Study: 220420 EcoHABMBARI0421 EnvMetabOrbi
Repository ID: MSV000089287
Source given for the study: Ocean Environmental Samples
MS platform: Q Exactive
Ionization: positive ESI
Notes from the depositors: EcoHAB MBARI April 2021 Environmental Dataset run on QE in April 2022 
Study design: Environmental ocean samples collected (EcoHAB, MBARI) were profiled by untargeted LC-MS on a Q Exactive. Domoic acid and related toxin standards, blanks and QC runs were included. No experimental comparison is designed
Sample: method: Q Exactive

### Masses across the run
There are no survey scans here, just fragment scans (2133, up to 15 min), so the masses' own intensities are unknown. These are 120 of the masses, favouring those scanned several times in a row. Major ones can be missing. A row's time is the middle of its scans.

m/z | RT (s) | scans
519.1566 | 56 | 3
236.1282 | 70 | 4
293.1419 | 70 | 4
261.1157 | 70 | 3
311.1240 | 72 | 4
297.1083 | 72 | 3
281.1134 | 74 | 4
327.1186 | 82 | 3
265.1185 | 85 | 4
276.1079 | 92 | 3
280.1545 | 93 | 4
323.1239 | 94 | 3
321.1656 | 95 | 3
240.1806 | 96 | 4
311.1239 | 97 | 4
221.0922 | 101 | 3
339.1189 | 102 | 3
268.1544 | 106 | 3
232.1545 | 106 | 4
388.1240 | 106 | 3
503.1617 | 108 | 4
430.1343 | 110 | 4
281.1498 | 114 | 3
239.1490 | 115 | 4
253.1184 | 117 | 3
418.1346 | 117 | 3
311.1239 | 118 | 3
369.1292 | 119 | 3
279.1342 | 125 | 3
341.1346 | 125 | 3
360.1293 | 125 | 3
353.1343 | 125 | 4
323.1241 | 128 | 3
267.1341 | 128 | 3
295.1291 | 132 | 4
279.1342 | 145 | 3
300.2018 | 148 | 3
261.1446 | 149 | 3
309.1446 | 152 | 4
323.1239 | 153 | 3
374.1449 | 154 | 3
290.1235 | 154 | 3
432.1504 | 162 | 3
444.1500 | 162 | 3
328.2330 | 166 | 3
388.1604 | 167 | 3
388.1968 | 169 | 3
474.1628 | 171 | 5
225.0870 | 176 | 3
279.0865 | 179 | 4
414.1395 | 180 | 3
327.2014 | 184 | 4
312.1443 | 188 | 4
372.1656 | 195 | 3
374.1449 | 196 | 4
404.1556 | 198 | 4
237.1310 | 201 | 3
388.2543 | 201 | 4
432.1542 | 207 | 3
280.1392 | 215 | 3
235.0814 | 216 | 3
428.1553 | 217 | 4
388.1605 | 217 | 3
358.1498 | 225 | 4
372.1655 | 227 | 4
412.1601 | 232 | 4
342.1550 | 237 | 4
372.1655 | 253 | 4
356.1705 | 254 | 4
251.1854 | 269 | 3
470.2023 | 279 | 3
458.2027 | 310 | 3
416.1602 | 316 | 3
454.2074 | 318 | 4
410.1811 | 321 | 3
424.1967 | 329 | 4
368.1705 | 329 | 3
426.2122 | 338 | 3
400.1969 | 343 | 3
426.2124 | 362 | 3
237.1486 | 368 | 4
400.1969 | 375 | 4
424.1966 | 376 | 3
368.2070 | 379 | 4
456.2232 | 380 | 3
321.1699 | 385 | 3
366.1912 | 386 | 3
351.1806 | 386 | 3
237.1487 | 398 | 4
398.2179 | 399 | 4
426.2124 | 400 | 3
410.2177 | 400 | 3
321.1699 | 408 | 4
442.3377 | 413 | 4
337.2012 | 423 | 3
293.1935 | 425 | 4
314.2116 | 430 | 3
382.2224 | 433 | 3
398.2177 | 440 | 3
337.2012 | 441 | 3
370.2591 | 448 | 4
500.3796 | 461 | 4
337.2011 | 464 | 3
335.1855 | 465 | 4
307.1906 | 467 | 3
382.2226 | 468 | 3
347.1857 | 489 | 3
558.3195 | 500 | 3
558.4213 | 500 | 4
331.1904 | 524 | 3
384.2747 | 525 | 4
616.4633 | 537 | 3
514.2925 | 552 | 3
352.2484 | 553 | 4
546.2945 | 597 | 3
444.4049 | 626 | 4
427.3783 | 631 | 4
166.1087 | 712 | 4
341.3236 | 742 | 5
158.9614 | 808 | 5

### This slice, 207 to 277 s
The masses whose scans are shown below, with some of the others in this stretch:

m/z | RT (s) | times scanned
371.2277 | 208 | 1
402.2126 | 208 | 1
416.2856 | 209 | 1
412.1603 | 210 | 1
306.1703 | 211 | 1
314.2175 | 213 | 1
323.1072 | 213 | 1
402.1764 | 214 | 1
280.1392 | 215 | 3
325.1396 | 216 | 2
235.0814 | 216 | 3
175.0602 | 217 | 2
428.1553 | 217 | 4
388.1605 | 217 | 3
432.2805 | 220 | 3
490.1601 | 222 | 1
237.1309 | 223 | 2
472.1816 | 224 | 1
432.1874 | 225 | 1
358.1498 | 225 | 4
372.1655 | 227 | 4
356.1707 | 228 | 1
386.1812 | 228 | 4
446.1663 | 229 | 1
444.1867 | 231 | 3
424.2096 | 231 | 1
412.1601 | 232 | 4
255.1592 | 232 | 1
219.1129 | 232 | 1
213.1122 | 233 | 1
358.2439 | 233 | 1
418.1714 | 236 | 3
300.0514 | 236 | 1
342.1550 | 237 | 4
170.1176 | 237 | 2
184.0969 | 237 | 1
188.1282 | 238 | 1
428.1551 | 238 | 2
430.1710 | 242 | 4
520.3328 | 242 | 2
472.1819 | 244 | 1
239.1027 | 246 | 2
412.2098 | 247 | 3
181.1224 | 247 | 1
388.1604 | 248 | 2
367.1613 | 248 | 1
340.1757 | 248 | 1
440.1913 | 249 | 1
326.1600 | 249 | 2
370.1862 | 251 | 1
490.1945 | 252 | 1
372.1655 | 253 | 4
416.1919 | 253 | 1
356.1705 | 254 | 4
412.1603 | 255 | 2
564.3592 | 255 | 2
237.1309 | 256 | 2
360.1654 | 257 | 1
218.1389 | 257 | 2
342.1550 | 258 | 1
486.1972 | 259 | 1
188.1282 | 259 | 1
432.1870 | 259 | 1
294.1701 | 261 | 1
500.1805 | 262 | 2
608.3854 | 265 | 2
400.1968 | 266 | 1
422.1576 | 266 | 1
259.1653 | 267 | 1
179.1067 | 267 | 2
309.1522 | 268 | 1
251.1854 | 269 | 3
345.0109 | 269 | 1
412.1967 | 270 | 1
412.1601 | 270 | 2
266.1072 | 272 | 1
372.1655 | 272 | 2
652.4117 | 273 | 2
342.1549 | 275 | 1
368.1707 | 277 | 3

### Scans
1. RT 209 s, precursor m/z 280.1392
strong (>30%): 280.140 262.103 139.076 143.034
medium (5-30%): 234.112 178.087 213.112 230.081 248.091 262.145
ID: Best ion formula, uncertain: C11H22NO7+. This spectrum alone may not be enough to confirm it.

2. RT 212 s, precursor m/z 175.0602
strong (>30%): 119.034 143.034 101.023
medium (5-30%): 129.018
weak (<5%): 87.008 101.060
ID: Composition C7H11O5+; not identified further. Confidence 1.00.

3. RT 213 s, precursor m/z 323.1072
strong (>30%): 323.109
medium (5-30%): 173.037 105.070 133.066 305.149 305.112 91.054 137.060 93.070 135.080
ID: Small ions: 137.060 C8H9O2+, 135.080 C9H11O+, 105.070 C8H9+, 93.070 C7H9+, 91.054 C7H7+. Possible markers: 91.054 (benzyl or tropylium).

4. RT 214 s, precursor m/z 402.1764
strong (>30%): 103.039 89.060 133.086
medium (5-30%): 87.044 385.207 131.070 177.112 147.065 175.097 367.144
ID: Best ion formula, uncertain: C18H28NO9+. Confidence 0.60.

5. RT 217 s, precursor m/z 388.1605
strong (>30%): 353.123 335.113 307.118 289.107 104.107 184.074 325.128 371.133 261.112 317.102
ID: Formula candidates: C17H26NO9+ 0.89. Neutral losses: NH3 to 371.133, H2O + NH3 to 353.123. Small ions: 104.107 C5H14NO+. Possible markers: 104.107 (choline).

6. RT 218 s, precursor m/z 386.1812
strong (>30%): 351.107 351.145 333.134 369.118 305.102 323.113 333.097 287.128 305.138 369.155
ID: Ion C18H28NO8+, likely [M+NH4]+ of C18H24O8; structure open. Confidence 0.99.

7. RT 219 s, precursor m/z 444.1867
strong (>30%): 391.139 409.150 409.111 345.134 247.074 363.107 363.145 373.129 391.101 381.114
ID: Neutral losses: H2O + NH3 to 409.150.

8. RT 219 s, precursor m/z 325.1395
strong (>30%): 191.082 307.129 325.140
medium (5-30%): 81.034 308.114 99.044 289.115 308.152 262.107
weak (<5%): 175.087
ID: Likely Quinoxalinedione + 2Methyl +, Cc1cc2[nH]c(=O)c(=O)n(CC(O)C(O)C(O)CO)c2cc1C or a close isomer (C15H20N2O6, [M+H]+). Confidence 0.76.
Ranked candidates for C15H20N2O6 [M+H]+: Quinoxalinedione + 2Methyl +, Cc1cc2[nH]c(=O)c(=O)n(CC(O)C(O)C(O)CO)c2cc1C 0.27; none of these 0.73

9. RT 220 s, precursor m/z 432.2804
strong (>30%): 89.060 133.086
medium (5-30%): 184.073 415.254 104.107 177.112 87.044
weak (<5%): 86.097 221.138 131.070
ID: Likely Nonaethylene glycol, OCCOCCOCCOCCOCCOCCOCCOCCOCCO (C18H38O10, [M+NH4]+). Confidence 0.86.
Ranked candidates for C18H38O10 [M+NH4]+: Nonaethylene glycol, OCCOCCOCCOCCOCCOCCOCCOCCOCCO 0.86; none of these 0.14

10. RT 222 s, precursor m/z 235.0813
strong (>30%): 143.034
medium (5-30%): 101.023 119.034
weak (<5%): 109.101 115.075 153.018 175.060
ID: Ion C9H15O7+, likely [M+H]+ of C9H14O7; structure open. Confidence 0.99.

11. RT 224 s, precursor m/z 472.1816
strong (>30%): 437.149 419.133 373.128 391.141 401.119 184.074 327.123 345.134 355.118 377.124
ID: Not annotated.

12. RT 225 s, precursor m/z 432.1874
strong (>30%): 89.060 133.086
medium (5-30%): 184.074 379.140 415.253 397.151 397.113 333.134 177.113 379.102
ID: Best ion formula, uncertain: C19H30NO10+. Confidence 0.81.

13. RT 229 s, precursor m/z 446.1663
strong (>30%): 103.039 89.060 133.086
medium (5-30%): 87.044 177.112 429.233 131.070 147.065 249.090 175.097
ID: Ion C19H28NO11+, likely [M+NH4]+ of C19H24O11; structure open. Confidence 0.88.

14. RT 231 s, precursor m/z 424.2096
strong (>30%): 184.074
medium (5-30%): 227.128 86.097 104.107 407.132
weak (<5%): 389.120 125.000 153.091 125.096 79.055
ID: Ion C18H35NO8P+, likely [M+H]+ of C18H34NO8P; structure open. Confidence 0.85.

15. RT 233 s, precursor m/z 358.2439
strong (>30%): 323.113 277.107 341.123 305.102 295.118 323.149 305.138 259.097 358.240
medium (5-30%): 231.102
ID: Composition C15H36NO8+; not identified further. Some main peaks are unassigned, so the spectrum may be mixed.

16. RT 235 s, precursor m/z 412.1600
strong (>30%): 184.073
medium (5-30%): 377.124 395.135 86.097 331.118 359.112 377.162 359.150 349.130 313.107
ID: Formula candidates: C19H26NO9+ 0.51. Neutral losses: H2O + NH3 to 377.124. Small ions: 86.097 C5H12N+.

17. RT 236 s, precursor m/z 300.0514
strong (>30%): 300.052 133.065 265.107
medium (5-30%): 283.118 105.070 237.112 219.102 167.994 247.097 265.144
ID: Best ion formula, uncertain: C16H14NOS2+. This scan alone may not settle the call.

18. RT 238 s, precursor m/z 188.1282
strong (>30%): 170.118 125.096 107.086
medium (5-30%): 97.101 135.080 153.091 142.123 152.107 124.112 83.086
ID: [M+H]+ of C9H17NO3; best candidate, uncertain: 9-amino-9-oxononanoic acid, NC(=O)CCCCCCCC(=O)O. Confidence 0.53. Class: Fatty Acyls.
Ranked candidates for C9H17NO3 [M+H]+: 9-amino-9-oxononanoic acid, NC(=O)CCCCCCCC(=O)O 0.53; 8-amino-7-oxononanoic acid, CC(N)C(=O)CCCCCC(=O)O 0.07; 8-amino-2-methyl-8-oxooctanoic acid, CC(CCCCCC(N)=O)C(=O)O 0.05; none of these 0.35

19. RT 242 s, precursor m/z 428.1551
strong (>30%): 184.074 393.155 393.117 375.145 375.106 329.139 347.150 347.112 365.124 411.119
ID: Neutral losses: H2O + NH3 to 393.117.

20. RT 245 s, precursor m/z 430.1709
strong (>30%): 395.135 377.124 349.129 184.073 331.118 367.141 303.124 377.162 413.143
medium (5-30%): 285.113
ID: Neutral losses: H2O + NH3 to 395.135.

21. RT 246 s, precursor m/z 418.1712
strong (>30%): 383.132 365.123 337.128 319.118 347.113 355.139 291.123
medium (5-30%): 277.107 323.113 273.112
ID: Ion C18H28NO10+, likely [M+NH4]+ of C18H24O10; structure open. Confidence 0.93.

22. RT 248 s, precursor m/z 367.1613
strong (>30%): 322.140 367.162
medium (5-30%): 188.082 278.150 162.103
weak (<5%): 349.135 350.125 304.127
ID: Best ion formula, uncertain: C16H23N4O6+. Confidence 0.76.

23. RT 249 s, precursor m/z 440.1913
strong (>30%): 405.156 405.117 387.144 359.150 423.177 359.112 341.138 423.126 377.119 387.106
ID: Ion C21H30NO9+, likely [M+NH4]+ of C21H26O9; structure open. Confidence 0.94.

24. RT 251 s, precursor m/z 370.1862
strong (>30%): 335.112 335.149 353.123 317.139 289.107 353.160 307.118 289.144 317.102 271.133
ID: Ion C18H28NO7+, likely [M+NH4]+ of C18H24O7; structure open. Confidence 0.99.

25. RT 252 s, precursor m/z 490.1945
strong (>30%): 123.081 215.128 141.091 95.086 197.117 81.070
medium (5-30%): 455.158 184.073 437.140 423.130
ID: Neutral losses: H2O + NH3 to 455.158. Small ions: 141.091 C8H13O2+, 123.081 C8H11O+, 95.086 C7H11+, 81.070 C6H9+.

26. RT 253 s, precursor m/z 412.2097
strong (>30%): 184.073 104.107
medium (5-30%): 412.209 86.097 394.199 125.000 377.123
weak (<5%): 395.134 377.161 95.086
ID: Tentatively the lipid LPC 9:1;O (C17H34NO8P, [M+H]+). Confidence 0.84.

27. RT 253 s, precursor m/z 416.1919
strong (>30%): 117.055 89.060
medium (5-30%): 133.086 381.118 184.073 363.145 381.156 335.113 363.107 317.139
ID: Ion C19H30NO9+, likely [M+NH4]+ of C19H26O9; structure open. This scan alone may not settle the call. Confidence 0.92.

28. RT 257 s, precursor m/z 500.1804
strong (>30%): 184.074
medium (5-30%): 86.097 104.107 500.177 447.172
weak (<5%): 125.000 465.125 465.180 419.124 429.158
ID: Small ions: 104.107 C5H14NO+, 86.097 C5H12N+.

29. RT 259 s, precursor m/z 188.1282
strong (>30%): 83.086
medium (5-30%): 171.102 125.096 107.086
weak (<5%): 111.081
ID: Ion C9H18NO3+, likely [M+NH4]+ of C9H14O3; structure open. Confidence 0.86.

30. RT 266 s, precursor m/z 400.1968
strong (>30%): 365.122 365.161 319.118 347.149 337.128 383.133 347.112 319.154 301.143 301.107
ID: Composition C19H30NO8+; not identified further. Confidence 0.99.

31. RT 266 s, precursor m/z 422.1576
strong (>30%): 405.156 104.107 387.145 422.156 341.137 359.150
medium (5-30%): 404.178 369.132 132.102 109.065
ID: Small ions: 132.102 C6H14NO2+, 109.065 C7H9O+, 104.107 C5H14NO+. Possible markers: 104.107 (choline).

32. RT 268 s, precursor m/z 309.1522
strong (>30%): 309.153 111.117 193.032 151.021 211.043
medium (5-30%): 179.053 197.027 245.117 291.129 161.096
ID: Ion C17H25O3S+, likely [M+H]+ of C17H24O3S; structure open. This scan alone may not settle the call. Confidence 0.81.

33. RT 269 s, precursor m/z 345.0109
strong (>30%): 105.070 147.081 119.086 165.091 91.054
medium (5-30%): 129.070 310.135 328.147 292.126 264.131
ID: Small ions: 129.070 C10H9+, 119.086 C9H11+, 105.070 C8H9+, 91.054 C7H7+. Possible markers: 91.054 (benzyl or tropylium).

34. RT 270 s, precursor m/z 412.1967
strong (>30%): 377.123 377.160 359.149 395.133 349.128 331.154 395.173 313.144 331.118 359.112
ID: Ion C20H30NO8+, likely [M+NH4]+ of C20H26O8; structure open. Confidence 0.96.

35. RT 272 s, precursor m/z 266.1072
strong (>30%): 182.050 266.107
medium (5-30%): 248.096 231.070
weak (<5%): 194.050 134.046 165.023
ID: Likely CSc1nc(NCC=C(C)CO)c2[nH]cnc2n1 (C11H15N5OS, [M+H]+). Confidence 0.80.
Ranked candidates for C11H15N5OS [M+H]+: CSc1nc(NCC=C(C)CO)c2[nH]cnc2n1 0.80; none of these 0.20

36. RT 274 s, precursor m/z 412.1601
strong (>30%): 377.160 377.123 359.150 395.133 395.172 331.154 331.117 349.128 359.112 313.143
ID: Ion C19H26NO9+, likely [M+NH4]+ of C19H22O9; structure open. Confidence 0.90.

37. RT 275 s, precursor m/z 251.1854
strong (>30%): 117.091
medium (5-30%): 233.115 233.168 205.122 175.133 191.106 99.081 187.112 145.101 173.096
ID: Formula candidates: C12H27O5+ 0.16. Small ions: 117.091 C6H13O2+.

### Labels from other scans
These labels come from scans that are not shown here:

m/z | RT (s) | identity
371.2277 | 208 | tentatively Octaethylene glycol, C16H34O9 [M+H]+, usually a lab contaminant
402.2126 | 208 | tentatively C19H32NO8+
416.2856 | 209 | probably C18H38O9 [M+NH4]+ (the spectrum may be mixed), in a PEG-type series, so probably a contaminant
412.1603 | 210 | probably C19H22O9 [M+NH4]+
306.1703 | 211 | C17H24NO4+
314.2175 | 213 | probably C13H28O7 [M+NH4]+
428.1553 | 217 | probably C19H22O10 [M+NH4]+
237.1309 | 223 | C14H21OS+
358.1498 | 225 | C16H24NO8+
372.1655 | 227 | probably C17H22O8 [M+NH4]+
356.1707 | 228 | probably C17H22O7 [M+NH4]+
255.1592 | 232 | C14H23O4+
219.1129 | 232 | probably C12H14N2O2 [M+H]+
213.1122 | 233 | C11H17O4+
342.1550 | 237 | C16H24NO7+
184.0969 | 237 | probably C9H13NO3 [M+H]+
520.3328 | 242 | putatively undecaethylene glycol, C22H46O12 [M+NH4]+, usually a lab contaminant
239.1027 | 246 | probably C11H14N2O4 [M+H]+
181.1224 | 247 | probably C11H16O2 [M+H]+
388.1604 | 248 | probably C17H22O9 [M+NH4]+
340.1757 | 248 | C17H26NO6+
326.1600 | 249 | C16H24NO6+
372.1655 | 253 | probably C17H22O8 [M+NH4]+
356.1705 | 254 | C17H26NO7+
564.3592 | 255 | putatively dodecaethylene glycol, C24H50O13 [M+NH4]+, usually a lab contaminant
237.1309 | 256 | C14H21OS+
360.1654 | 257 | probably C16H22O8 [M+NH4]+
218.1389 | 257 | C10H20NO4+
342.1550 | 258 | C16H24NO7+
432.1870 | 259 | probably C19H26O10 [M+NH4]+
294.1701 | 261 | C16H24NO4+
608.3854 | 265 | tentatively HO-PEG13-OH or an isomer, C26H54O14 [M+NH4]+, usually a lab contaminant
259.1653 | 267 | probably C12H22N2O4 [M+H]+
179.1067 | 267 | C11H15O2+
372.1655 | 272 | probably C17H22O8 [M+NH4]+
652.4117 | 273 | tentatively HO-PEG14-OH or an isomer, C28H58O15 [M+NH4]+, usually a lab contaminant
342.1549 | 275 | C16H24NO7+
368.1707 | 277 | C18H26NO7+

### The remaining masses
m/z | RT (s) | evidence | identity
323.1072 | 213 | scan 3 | no label
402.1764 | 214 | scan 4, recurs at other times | tentatively C18H28NO9+ (perhaps background, or a peak's tail)
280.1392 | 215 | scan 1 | tentatively C11H22NO7+
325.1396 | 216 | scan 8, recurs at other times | likely Quinoxalinedione + 2Methyl + or an isomer, C15H20N2O6 [M+H]+ (perhaps background, or a peak's tail)
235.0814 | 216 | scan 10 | probably C9H14O7 [M+H]+
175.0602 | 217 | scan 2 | C7H11O5+
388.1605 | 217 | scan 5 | no label
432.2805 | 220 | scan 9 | likely Nonaethylene glycol, C18H38O10 [M+NH4]+, usually a lab contaminant
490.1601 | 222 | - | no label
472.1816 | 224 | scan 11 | no label
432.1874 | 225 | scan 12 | tentatively C19H30NO10+
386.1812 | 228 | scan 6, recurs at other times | probably C18H24O8 [M+NH4]+ (perhaps background, or a peak's tail)
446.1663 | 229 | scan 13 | probably C19H24O11 [M+NH4]+
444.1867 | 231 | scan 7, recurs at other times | no label (perhaps background, or a peak's tail)
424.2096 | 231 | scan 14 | probably C18H34NO8P [M+H]+
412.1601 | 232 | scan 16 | no label
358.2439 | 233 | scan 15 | probably C15H36NO8+ (the spectrum may be mixed)
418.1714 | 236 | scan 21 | probably C18H24O10 [M+NH4]+
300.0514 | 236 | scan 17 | tentatively C16H14NOS2+
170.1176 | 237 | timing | probably [M+H-H2O]+ of the molecule that gives 188.1282 (tentatively 9-amino-9-oxononanoic acid)
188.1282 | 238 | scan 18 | tentatively 9-amino-9-oxononanoic acid, C9H17NO3 [M+H]+
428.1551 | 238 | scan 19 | no label
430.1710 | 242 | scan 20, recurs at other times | no label (perhaps background, or a peak's tail)
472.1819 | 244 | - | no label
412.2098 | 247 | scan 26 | tentatively LPC 9:1;O, C17H34NO8P [M+H]+
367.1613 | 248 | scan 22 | tentatively C16H23N4O6+
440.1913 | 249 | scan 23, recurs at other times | probably C21H26O9 [M+NH4]+ (perhaps background, or a peak's tail)
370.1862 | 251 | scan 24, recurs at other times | probably C18H24O7 [M+NH4]+ (perhaps background, or a peak's tail)
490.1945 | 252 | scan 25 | no label
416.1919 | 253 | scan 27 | probably C19H26O9 [M+NH4]+
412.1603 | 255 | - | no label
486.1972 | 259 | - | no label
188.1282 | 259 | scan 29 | probably C9H14O3 [M+NH4]+
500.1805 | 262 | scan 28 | no label
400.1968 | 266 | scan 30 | C19H30NO8+
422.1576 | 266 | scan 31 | no label
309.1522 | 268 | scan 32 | probably C17H24O3S [M+H]+
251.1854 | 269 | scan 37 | no label
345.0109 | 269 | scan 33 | no label
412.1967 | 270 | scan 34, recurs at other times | probably C20H26O8 [M+NH4]+ (perhaps background, or a peak's tail)
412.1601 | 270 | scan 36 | probably C19H22O9 [M+NH4]+
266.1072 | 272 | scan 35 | likely CSc1nc(NCC=C(C)CO)c2[nH]cnc2n1, C11H15N5OS [M+H]+

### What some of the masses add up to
- At 238 s, 2 masses probably come from one molecule, tentatively 9-amino-9-oxononanoic acid (C9H17NO3): 188.1282 [M+H]+ and 170.1176 [M+H-H2O]+.